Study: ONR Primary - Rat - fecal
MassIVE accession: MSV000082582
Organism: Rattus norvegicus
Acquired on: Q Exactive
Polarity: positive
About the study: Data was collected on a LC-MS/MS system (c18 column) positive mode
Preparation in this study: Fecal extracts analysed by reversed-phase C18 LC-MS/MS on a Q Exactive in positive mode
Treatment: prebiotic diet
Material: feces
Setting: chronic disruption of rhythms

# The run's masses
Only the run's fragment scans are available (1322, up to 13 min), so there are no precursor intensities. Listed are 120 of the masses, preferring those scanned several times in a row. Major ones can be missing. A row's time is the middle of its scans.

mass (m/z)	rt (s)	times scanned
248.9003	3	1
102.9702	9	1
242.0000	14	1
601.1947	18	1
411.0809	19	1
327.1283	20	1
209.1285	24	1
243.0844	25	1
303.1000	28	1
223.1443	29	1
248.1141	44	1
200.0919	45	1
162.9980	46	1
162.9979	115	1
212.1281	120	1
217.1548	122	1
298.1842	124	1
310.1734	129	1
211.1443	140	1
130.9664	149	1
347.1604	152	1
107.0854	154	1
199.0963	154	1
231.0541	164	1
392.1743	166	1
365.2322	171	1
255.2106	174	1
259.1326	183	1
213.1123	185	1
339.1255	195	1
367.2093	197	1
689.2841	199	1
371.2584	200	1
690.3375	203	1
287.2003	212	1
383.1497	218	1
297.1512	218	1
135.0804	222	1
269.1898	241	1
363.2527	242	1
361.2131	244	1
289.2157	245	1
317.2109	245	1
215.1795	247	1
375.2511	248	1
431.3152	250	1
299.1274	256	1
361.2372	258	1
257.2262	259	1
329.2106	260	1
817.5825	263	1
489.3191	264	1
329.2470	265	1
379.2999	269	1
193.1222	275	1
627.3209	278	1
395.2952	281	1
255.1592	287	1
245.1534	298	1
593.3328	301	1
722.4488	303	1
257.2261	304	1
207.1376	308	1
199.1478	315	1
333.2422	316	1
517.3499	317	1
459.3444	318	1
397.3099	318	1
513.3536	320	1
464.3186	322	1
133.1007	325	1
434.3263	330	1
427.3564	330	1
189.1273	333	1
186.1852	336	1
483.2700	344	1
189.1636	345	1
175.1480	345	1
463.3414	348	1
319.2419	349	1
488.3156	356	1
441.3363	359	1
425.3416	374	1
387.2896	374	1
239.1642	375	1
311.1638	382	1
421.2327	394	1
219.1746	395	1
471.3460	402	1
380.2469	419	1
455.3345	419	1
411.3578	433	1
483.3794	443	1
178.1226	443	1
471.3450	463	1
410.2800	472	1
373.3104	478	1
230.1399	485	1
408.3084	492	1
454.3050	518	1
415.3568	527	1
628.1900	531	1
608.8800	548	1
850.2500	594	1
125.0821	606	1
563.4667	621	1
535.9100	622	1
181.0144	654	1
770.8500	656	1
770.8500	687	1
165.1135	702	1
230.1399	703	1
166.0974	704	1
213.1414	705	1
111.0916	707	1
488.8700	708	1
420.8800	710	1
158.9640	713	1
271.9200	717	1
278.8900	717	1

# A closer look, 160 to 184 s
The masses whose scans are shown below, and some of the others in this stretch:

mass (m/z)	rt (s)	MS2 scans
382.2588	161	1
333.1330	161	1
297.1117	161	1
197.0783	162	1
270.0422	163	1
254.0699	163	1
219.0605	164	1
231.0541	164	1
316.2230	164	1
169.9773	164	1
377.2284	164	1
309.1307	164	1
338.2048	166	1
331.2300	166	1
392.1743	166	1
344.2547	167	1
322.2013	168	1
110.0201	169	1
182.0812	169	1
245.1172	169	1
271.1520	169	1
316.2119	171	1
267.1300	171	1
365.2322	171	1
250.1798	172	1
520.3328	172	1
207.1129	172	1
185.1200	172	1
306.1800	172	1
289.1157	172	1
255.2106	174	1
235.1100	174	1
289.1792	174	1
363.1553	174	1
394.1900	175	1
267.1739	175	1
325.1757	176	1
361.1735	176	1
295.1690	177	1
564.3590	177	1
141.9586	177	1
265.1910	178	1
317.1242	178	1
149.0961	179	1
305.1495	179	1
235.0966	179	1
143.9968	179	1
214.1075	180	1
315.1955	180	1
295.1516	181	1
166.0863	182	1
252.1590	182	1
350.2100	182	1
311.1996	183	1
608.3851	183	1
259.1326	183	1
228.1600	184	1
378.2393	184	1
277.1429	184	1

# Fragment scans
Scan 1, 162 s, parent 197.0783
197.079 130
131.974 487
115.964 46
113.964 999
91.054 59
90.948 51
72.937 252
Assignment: Reads as inorganic or metal-containing ion.

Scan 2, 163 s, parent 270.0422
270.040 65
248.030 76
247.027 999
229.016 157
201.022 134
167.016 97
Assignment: Probably not a sample metabolite as such: iron adduct ion, FeC10H16NO4+.

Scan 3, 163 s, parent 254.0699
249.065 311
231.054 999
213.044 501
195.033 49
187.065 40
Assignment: Reads as metal adduct ion.

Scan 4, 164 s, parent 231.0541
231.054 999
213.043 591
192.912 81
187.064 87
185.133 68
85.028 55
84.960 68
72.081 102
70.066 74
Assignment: Reads as metal adduct ion. A better scan would help confirm this.

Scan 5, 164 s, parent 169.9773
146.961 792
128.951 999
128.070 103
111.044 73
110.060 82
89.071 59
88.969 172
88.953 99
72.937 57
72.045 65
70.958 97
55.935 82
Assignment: Reads as inorganic or metal-containing ion.

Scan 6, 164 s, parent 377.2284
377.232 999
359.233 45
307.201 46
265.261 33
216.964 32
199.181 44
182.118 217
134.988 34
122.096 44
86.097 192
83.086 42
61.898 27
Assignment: Ranked ion formulas (unconfirmed): C17H33N2O7+ 0.61. If C17H33N2O7+: fragment formulas: 199.181 C11H23N2O+, 182.118 C10H16NO2+, 122.096 C8H12N+, 86.097 C5H12N+, 83.086 C6H11+.

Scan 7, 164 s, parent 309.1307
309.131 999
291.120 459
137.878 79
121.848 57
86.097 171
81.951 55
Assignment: Mass differences fit H2O to 291.120. Small ions: 86.097 C5H12N+. Commonly read as 86.097 (leucine or isoleucine immonium), though other structures fit.

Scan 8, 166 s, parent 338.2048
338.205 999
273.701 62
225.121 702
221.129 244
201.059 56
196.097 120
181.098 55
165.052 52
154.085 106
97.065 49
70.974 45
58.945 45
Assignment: C15H29N3NaO4+; most likely C15H29N3O4 as [M+Na]+. No structure assigned. A better scan would help confirm this.
Assigned peaks: 338.205 precursor; 225.121 C9H18N2NaO3+ (loss of C6H11NO); 221.129 C12H17N2O2+; 196.097 C10H14NO3+; 165.052 C7H10NaO3+ (loss of C8H19N3O); 154.085 C6H13NNaO2+ (loss of C9H16N2O2); 97.065 C6H9O+

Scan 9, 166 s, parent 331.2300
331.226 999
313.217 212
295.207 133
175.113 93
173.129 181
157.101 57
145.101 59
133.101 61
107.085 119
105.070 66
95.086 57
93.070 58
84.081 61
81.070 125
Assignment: Small ions: 107.085 C8H11+, 105.070 C8H9+, 95.086 C7H11+, 93.070 C7H9+, 84.081 C5H10N+, 81.070 C6H9+. Commonly read as 84.081 (lysine or pipecolate immonium), though other structures fit.

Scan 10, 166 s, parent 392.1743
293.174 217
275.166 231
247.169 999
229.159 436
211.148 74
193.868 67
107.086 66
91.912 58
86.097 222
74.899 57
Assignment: Small ions: 107.086 C8H11+, 86.097 C5H12N+. Commonly read as 86.097 (leucine or isoleucine immonium), though other structures fit.

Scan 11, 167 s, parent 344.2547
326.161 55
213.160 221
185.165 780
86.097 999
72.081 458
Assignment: C17H34N3O4+; most likely C17H33N3O4 as [M+H]+. No structure assigned. Class: Polypeptides.
Assigned peaks: 213.160 C11H21N2O2+ (loss of C6H13NO2); 185.165 C10H21N2O+ (loss of C7H13NO3); 86.097 C5H12N+; 72.081 C4H10N+
Possible structures for C17H33N3O4 [M+H]+ (probability): Val-Ile-Ile, CCC(C)C(NC(=O)C(NC(=O)C(N)C(C)C)C(C)CC)C(=O)O (0.06); Val-Ile-Leu, CCC(C)C(NC(=O)C(N)C(C)C)C(=O)NC(CC(C)C)C(=O)O (0.04); Val-Leu-Ile, CCC(C)C(NC(=O)C(CC(C)C)NC(=O)C(N)C(C)C)C(=O)O (0.03); not listed (0.87)

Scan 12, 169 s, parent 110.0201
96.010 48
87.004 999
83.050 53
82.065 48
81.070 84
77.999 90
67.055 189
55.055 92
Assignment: Reads as inorganic or metal-containing ion. A better scan would help confirm this.

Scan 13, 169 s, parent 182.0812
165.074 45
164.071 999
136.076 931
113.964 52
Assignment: C9H12NO3+; most likely C9H11NO3 as [M+H]+. No structure assigned.
Assigned peaks: 164.071 C9H10NO2+ (loss of H2O); 136.076 C8H10NO+ (loss of CH2O2)
Possible structures for C9H11NO3 [M+H]+ (probability): Tyrosine, NC(Cc1ccc(O)cc1)C(=O)O (0.13); not listed (0.87)

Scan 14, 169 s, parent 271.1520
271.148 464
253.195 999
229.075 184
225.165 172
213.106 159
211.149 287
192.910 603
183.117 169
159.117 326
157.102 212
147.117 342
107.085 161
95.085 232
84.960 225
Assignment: Reads as inorganic or metal-containing ion. A better scan would help confirm this.

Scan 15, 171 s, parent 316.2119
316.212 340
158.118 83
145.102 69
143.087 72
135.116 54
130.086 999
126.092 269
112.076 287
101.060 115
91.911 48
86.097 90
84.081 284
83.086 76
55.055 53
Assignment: Best ion formula, uncertain: C16H30NO5+.
Assigned peaks: 316.212 precursor; 158.118 C8H16NO2+ (loss of C8H14O3); 135.116 C10H15+ (loss of C6H15NO5); 130.086 C6H12NO2+ (loss of C10H18O3); 126.092 C7H12NO+ (loss of C9H18O4); 112.076 C6H10NO+; 101.060 C5H9O2+; 86.097 C5H12N+; 84.081 C5H10N+; 83.086 C6H11+; 55.055 C4H7+

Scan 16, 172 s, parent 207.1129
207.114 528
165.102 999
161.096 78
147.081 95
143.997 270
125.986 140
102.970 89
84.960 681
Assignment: Probably not a sample metabolite as such: calcium adduct ion, CaC5H19N4O2+.

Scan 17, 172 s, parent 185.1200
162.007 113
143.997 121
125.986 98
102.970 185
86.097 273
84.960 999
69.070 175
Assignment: No confident match or formula.

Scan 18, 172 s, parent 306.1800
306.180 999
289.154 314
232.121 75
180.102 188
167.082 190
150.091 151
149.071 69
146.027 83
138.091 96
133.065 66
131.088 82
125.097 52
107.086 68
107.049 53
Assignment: Best ion formula, uncertain: C16H24N3O3+. A better scan would help confirm this.
Assigned peaks: 306.180 precursor; 232.121 C13H16N2O2+•; 180.102 C10H14NO2+ (loss of C6H10N2O); 167.082 C8H11N2O2+ (loss of C8H13NO); 150.091 C9H12NO+ (loss of C7H12N2O2); 149.071 C8H9N2O+ (loss of C8H15NO2); 138.091 C8H12NO+ (loss of C8H12N2O2); 133.065 C9H9O+ (loss of C7H15N3O2); 125.097 C8H13O+ (loss of C8H11N3O2); 107.086 C8H11+ (loss of C8H13N3O3); 107.049 C7H7O+ (loss of C9H17N3O2)

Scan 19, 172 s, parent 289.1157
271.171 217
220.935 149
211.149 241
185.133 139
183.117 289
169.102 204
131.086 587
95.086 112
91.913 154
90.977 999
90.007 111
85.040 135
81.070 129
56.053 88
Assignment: Ion formula C13H18N2NaO4+; adduct and structure open. Another ion of the same compound would help confirm this.

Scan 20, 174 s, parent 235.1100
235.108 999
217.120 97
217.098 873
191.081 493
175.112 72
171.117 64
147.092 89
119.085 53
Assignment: C12H15N2O3+; most likely C12H14N2O3 as [M+H]+. No structure assigned.
Assigned peaks: 235.108 precursor; 217.098 C12H13N2O2+ (loss of H2O); 191.081 C10H11N2O2+ (loss of C2H4O); 147.092 C9H11N2+ (loss of C3H4O3); 119.085 C9H11+ (loss of C3H4N2O3)

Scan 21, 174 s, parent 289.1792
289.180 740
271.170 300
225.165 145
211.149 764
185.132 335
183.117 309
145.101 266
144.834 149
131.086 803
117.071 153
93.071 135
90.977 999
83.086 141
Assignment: Best ion formula, uncertain: C18H25O3+.
Assigned peaks: 289.180 precursor; 271.170 C18H23O2+ (loss of H2O); 225.165 C17H21+ (loss of CH2O2 + H2O); 211.149 C16H19+ (loss of C2H6O3); 185.132 C14H17+ (loss of C4H8O3); 183.117 C14H15+ (loss of C4H10O3); 145.101 C11H13+ (loss of C7H12O3); 131.086 C10H11+ (loss of C8H14O3); 117.071 C9H9+ (loss of C9H16O3); 93.071 C7H9+ (loss of C11H16O3); 83.086 C6H11+
Possible structures (probability): Cc1ccc2c(c1CCC1CC(O)CC(=O)O1)CCCC2 as [M+H]+ (0.11); Compactin diol lactone, CC1C=CC2=CCCC(O)C2C1CCC1CC(O)CC(=O)O1 as [M+H-H2O]+ (0.05); COC(=O)C1c2ccccc2C2(C)CCCC(C)(CO)C12 as [M+H]+ (0.04); not listed (0.80)

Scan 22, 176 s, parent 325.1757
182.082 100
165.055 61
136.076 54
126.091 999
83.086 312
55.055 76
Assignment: Best ion formula, uncertain: C16H25N2O5+.
Assigned peaks: 182.082 C9H12NO3+ (loss of C7H13NO2); 165.055 C9H9O3+ (loss of C7H16N2O2); 136.076 C8H10NO+ (loss of C8H15NO4); 126.091 C7H12NO+ (loss of C9H13NO4); 83.086 C6H11+; 55.055 C4H7+

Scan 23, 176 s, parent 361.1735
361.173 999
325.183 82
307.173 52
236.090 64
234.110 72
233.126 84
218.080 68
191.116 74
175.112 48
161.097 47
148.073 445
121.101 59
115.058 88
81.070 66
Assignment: Best ion formula, uncertain: C17H26N2NaO5+. A better scan would help confirm this.
Assigned peaks: 361.173 precursor; 236.090 C10H15NNaO4+ (loss of C7H11NO); 234.110 C11H17NNaO3+ (loss of C6H9NO2); 233.126 C11H18N2NaO2+ (loss of C6H8O3); 218.080 C10H13NNaO3+ (loss of C7H13NO2); 191.116 C9H16N2NaO+ (loss of C8H10O4); 175.112 C12H15O+ (loss of C5H11N2NaO4); 161.097 C11H13O+; 148.073 C7H11NNaO+; 121.101 C9H13+; 81.070 C6H9+

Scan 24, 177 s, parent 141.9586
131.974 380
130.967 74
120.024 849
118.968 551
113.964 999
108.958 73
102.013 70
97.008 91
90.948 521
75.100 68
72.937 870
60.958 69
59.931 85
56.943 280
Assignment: Reads as inorganic or metal-containing ion.

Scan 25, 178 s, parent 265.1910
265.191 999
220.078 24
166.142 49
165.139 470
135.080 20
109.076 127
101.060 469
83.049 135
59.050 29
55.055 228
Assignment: Best ion formula, uncertain: C15H25N2O2+.
Assigned peaks: 265.191 precursor; 165.139 C10H17N2+ (loss of C5H8O2); 135.080 C9H11O+ (loss of C6H14N2O); 109.076 C6H9N2+ (loss of C9H16O2); 101.060 C5H9O2+ (loss of C10H16N2); 83.049 C5H7O+ (loss of C10H18N2O); 59.050 C3H7O+; 55.055 C4H7+

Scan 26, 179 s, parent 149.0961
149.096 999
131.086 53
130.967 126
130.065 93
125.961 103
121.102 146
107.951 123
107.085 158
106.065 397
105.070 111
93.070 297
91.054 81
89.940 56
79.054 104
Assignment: Ion formula C10H13O+; adduct and structure open.
Assigned peaks: 149.096 precursor; 131.086 C10H11+ (loss of H2O); 121.102 C9H13+ (loss of CO); 107.085 C8H11+ (loss of C2H2O); 105.070 C8H9+ (loss of C2H4O); 93.070 C7H9+ (loss of C3H4O); 91.054 C7H7+ (loss of C3H6O); 79.054 C6H7+ (loss of C4H6O)
Possible structures for C10H14O2 [M+H-H2O]+ (probability): Perillic acid, C=C(C)C1CC=C(C(=O)O)CC1 (0.11); not listed (0.89)

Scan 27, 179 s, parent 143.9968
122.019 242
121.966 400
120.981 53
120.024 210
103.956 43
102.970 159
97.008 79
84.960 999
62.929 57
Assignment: Reads as inorganic or metal-containing ion. A better scan would help confirm this.

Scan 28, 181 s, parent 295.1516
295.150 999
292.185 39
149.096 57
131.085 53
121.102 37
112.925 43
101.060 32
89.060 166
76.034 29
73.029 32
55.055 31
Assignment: Best ion formula, uncertain: C14H24NaO5+. Another ion of the same compound would help confirm this.
Assigned peaks: 295.150 precursor; 149.096 C10H13O+; 131.085 C10H11+; 121.102 C9H13+ (loss of C5H11NaO5); 101.060 C5H9O2+ (loss of C9H15NaO3); 89.060 C4H9O2+; 73.029 C3H5O2+; 55.055 C4H7+

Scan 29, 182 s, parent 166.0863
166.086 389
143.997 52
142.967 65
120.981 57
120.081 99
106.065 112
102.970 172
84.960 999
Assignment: Ion formula C9H12NO2+; adduct and structure open. Much of the strong signal is not assigned to this ion.

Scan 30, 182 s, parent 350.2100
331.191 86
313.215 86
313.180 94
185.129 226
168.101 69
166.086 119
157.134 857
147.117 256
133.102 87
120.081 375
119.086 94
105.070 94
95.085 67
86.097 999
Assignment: Small ions: 157.134 C8H17N2O+, 147.117 C11H15+, 133.102 C10H13+, 120.081 C8H10N+, 119.086 C9H11+, 105.070 C8H9+, 95.085 C7H11+, 86.097 C5H12N+. Commonly read as 120.081 (phenylalanine immonium), 86.097 (leucine or isoleucine immonium), though other structures fit. Ranked ion formulas (unconfirmed): C15H32N3O4S+ 0.15.

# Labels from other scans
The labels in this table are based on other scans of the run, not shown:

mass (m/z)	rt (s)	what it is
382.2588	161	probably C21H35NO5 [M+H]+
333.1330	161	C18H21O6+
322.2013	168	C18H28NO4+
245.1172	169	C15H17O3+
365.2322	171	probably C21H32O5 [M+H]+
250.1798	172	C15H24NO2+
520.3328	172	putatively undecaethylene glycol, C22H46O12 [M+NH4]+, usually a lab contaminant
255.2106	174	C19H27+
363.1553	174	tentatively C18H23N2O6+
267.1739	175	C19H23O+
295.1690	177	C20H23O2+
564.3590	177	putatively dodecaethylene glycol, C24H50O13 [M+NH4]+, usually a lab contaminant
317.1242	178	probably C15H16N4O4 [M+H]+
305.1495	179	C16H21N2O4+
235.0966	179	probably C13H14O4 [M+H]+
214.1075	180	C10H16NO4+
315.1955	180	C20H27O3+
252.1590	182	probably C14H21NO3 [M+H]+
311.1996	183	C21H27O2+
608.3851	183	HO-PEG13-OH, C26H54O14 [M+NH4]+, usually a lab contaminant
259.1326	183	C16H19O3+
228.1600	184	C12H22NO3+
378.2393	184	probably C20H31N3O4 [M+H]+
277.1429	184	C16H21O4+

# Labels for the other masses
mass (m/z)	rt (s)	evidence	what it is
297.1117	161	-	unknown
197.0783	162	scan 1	probably an inorganic or metal-containing ion
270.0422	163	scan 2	probably an iron adduct ion
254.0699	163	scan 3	probably a metal adduct ion
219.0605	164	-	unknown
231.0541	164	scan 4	probably a metal adduct ion
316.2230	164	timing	probably [M+H]+ of the molecule that gives 338.2048 (C15H29N3O4)
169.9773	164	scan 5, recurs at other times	probably an inorganic or metal-containing ion (perhaps background, or a peak's tail)
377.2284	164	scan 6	unknown
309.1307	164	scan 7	unknown
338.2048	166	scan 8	probably C15H29N3O4 [M+Na]+
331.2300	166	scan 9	unknown
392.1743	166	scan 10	unknown
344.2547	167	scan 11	probably C17H33N3O4 [M+H]+
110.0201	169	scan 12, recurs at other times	probably an inorganic or metal-containing ion (perhaps background, or a peak's tail)
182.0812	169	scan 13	probably C9H11NO3 [M+H]+
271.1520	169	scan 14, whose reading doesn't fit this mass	unknown
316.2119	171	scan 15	tentatively C16H30NO5+
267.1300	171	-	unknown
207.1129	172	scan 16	probably a calcium adduct ion
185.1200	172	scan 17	unknown
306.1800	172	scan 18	tentatively C16H24N3O3+
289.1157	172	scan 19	probably C13H18N2NaO4+
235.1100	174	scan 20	probably C12H14N2O3 [M+H]+
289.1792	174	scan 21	tentatively C18H25O3+
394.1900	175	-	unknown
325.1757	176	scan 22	tentatively C16H25N2O5+
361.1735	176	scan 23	tentatively C17H26N2NaO5+
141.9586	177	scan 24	probably an inorganic or metal-containing ion
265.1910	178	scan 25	tentatively C15H25N2O2+
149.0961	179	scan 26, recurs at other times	C10H13O+ (perhaps background, or a peak's tail)
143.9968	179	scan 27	probably an inorganic or metal-containing ion
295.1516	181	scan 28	tentatively C14H24NaO5+
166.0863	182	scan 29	probably C9H12NO2+ (the spectrum may be mixed)
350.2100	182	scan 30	unknown

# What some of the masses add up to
- At 166 s, 2 masses probably come from one molecule, C15H29N3O4: 338.2048 [M+Na]+ and 316.2230 [M+H]+.